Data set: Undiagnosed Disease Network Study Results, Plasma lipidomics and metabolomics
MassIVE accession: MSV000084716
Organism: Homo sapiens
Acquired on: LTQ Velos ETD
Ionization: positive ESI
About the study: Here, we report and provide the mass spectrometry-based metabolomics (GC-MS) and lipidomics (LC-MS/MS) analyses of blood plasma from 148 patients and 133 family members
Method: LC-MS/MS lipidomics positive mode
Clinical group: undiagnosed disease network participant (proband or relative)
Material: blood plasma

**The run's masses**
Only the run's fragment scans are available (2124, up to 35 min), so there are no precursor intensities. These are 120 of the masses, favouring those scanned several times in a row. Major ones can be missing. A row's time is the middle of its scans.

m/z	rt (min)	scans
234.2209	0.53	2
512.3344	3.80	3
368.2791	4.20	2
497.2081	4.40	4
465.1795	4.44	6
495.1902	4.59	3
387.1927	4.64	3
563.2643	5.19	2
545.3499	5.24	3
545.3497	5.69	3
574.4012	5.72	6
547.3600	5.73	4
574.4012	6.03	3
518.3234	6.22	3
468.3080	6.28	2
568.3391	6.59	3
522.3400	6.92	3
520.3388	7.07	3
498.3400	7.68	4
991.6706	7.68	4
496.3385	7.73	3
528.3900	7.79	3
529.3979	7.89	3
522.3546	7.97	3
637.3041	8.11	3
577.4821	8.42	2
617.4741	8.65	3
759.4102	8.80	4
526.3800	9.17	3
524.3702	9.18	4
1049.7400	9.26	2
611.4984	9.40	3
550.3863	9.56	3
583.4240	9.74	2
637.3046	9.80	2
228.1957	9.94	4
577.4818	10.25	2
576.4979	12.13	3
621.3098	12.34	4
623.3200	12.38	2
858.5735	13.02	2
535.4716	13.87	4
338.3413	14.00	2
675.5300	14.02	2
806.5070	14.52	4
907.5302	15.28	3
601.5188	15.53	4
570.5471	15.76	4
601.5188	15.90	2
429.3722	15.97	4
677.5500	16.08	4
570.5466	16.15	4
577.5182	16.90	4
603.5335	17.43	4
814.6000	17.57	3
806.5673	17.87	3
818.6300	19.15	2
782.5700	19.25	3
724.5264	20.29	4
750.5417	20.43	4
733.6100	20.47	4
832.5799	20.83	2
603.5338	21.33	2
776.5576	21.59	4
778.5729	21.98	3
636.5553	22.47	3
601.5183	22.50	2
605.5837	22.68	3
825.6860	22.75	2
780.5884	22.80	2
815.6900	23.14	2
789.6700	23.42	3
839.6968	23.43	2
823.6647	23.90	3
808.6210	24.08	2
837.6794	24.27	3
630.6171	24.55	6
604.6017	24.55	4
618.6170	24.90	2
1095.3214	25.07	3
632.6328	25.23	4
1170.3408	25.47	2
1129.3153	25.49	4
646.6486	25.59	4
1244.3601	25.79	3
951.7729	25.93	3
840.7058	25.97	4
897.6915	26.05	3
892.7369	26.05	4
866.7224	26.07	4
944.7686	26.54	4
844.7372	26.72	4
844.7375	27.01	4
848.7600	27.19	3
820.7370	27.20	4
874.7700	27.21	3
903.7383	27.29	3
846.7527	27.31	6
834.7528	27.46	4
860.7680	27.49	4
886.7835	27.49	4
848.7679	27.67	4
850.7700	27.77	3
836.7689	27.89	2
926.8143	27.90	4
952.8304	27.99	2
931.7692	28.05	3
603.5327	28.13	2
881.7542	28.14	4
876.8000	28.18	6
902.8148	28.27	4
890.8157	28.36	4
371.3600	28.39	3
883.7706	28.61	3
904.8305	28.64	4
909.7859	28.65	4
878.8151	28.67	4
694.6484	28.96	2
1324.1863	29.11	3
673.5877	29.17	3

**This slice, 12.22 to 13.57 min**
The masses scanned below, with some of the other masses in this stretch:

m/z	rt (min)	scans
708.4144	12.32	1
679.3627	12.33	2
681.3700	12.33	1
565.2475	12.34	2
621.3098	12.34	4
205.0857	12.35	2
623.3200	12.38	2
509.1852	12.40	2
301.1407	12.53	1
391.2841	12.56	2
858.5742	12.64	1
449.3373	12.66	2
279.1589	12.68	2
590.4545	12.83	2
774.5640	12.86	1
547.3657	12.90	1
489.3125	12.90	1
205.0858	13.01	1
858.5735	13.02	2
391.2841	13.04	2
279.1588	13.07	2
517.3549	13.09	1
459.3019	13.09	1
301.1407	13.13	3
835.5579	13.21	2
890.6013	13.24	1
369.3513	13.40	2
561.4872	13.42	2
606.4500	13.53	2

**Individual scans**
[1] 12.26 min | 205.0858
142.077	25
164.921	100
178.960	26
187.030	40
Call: Reads as inorganic or metal-containing ion. A better scan would help confirm this. (p = 0.78)

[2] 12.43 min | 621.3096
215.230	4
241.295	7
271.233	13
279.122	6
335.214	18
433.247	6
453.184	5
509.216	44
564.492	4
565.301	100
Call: Ion formula C33H51O7P2+; adduct and structure open. A better scan would help confirm this. Much of the strong signal is not assigned to this ion.

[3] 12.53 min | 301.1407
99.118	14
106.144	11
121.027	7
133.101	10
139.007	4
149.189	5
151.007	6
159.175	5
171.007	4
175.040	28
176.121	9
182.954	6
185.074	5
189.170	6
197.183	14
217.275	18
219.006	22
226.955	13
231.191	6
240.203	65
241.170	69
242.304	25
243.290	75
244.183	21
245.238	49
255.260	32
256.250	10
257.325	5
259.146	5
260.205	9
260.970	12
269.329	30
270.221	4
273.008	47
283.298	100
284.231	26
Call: Ion formula probably C16H22NaO4+. A better scan would help confirm this. Much of the strong signal is not assigned to this ion.

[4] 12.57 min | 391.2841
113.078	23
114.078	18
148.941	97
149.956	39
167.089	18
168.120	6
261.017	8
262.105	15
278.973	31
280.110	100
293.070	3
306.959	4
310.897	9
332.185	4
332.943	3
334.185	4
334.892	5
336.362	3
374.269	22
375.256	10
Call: Ion formula probably C24H39O4+. A better scan would help confirm this. Much of the strong signal is not assigned to this ion.

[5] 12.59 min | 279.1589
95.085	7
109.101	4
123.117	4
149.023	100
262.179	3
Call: [M+H]+ of C16H22O4; a weak lead is Dibutyl phthalate, CCCCOC(=O)c1ccccc1C(=O)OCCCC or something close to it. (p = 0.51). Class: Benzene and substituted derivatives.
Peak formulas, by exact mass: 95.085: C7H11+; 109.101: C8H13+; 149.023: C8H5O3+

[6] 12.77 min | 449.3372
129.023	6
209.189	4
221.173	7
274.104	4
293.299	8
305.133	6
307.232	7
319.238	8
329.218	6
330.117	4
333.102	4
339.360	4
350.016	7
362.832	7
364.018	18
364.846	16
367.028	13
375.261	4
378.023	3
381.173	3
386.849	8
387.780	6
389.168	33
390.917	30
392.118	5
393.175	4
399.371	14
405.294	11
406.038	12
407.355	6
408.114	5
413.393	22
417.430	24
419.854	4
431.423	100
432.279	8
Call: Ion formula probably C26H45N2O4+. A better scan would help confirm this. Much of the strong signal is not assigned to this ion.

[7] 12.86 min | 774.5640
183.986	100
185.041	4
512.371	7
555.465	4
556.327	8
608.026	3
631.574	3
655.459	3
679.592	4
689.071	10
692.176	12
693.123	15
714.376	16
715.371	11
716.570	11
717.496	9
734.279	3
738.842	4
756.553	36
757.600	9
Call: Ion formula probably C42H81NO9P+. A better scan would help confirm this.

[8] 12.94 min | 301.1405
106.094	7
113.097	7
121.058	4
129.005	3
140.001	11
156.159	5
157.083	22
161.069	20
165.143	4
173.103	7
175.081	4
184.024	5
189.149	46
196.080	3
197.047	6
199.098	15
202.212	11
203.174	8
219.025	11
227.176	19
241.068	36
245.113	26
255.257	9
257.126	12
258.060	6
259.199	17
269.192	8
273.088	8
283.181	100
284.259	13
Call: Ion formula C16H22NaO4+; adduct and structure open. Another ion of the same compound would help confirm this. Much of the strong signal is not assigned to this ion.

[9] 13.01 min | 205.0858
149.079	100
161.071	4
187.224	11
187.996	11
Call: Ion formula probably C12H13O3+. A better scan would help confirm this. Much of the strong signal is not assigned to this ion.

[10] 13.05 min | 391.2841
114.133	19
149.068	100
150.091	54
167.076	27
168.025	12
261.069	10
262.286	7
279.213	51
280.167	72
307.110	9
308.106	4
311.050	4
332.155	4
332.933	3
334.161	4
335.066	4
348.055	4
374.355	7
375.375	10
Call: Ion formula probably C24H39O4+. A better scan would help confirm this. Much of the strong signal is not assigned to this ion.

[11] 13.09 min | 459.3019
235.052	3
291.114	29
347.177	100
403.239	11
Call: Ion formula probably C28H44O3P+. (p = 0.78). Class: Benzene and substituted derivatives.
Structure candidates for C28H43O3P [M+H]+, most likely first: bis(2,4-ditert-butylphenyl) hydrogen phosphite, CC(C)(C)c1ccc(OP(O)Oc2ccc(C(C)(C)C)cc2C(C)(C)C)c(C(C)(C)C)c1 (0.45); something else (0.55)
Peak formulas, by exact mass: 291.114: C16H20O3P+; 347.177: C20H28O3P+; 403.239: C24H36O3P+ (loss of C4H8)

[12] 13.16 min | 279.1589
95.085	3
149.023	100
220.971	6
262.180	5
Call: Ion C16H23O4+, likely [M+H]+ of C16H22O4; structure open. (p = 0.94). Class: Benzene and substituted derivatives.
Peak formulas, by exact mass: 149.023: C8H5O3+

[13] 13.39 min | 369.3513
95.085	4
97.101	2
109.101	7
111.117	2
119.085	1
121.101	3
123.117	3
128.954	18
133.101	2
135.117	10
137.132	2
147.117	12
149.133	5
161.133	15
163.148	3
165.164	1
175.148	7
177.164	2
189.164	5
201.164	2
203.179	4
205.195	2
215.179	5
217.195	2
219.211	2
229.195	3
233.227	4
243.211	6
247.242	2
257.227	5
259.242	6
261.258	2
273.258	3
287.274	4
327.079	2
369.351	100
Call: Tentatively Cholesterol, CC(C)CCCC(C)C1CCC2C3CC=C4CC(O)CCC4(C)C3CCC12C (C27H46O, [M+H-H2O]+). (p = 0.61). Class: Steroids and steroid derivatives.
Structure candidates for C27H46O [M+H-H2O]+, most likely first: Cholesterol, CC(C)CCCC(C)C1CCC2C3CC=C4CC(O)CCC4(C)C3CCC12C (0.61); something else (0.39)
Peak formulas, by exact mass: 95.085: C7H11+; 97.101: C7H13+; 109.101: C8H13+; 111.117: C8H15+; 119.085: C9H11+; 121.101: C9H13+; 123.117: C9H15+; 133.101: C10H13+; 135.117: C10H15+; 137.132: C10H17+; 147.117: C11H15+; 149.133: C11H17+; 161.133: C12H17+; 163.148: C12H19+; 165.164: C12H21+; 175.148: C13H19+; 177.164: C13H21+; 189.164: C14H21+; 201.164: C15H21+; 203.179: C15H23+; 205.195: C15H25+; 215.179: C16H23+; 217.195: C16H25+; 219.211: C16H27+; 229.195: C17H25+; 233.227: C17H29+; 243.211: C18H27+; 247.242: C18H31+; 257.227: C19H29+; 259.242: C19H31+; 261.258: C19H33+; 273.258: C20H33+ (loss of C7H12); 287.274: C21H35+ (loss of C6H10); 369.351: C27H45+ (precursor)

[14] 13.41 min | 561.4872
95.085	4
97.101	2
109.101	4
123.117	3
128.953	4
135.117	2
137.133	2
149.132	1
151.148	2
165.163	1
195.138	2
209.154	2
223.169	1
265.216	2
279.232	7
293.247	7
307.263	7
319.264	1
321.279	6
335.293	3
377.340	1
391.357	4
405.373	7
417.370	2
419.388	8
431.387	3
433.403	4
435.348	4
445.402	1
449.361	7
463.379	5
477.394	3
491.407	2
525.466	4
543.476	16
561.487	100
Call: Ion formula C36H65O4+; adduct and structure open. (p = 0.99). Class: Fatty Acyls.
Peak formulas, by exact mass: 95.085: C7H11+; 97.101: C7H13+; 109.101: C8H13+; 123.117: C9H15+; 135.117: C10H15+; 137.133: C10H17+; 149.132: C11H17+; 151.148: C11H19+; 165.163: C12H21+; 195.138: C12H19O2+; 209.154: C13H21O2+; 223.169: C14H23O2+; 265.216: C17H29O2+; 279.232: C18H31O2+; 293.247: C19H33O2+; 307.263: C20H35O2+; 319.264: C21H35O2+; 321.279: C21H37O2+; 335.293: C22H39O2+; 377.340: C25H45O2+; 391.357: C26H47O2+; 405.373: C27H49O2+; 419.388: C28H51O2+; 431.387: C29H51O2+; 433.403: C29H53O2+; 435.348: C27H47O4+; 445.402: C30H53O2+; 449.361: C28H49O4+; 463.379: C29H51O4+ (loss of C7H14); 477.394: C30H53O4+ (loss of C6H12); 491.407: C31H55O4+ (loss of C5H10); 525.466: C36H61O2+ (loss of 2 H2O); 543.476: C36H63O3+ (loss of H2O); 561.487: C36H65O4+ (precursor)

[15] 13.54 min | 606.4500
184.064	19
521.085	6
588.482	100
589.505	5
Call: Ion formula C32H65NO7P+; adduct and structure open. A better scan would help confirm this.

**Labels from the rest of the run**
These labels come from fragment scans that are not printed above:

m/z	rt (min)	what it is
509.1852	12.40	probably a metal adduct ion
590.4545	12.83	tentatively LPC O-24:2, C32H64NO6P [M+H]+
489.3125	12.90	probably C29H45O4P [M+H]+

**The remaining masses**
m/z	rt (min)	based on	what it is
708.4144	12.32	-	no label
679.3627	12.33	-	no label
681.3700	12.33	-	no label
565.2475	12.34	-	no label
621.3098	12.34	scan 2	probably C33H51O7P2+ (the spectrum may be mixed)
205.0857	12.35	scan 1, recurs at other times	probably an inorganic or metal-containing ion (perhaps background, or a peak's tail)
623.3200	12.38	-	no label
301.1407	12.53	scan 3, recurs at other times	tentatively C16H22NaO4+ (the spectrum may be mixed) (perhaps background, or a peak's tail)
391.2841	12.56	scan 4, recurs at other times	tentatively C24H39O4+ (the spectrum may be mixed) (perhaps background, or a peak's tail)
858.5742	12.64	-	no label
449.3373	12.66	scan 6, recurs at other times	tentatively C26H45N2O4+ (the spectrum may be mixed) (perhaps background, or a peak's tail)
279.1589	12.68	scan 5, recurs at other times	tentatively Dibutyl phthalate or an isomer, C16H22O4 [M+H]+, usually a lab contaminant (perhaps background, or a peak's tail)
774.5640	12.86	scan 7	tentatively C42H81NO9P+
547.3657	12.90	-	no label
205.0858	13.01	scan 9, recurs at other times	tentatively C12H13O3+ (the spectrum may be mixed) (perhaps background, or a peak's tail)
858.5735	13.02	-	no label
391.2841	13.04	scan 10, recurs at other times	tentatively C24H39O4+ (the spectrum may be mixed) (perhaps background, or a peak's tail)
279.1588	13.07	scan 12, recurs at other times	probably C16H22O4 [M+H]+ (perhaps background, or a peak's tail)
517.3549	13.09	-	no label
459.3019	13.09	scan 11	tentatively C28H44O3P+
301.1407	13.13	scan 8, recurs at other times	probably C16H22NaO4+ (the spectrum may be mixed) (perhaps background, or a peak's tail)
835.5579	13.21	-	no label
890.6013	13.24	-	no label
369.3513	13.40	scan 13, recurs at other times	tentatively Cholesterol, C27H46O [M+H-H2O]+ (perhaps background, or a peak's tail)
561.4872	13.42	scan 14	C36H65O4+
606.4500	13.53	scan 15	probably C32H65NO7P+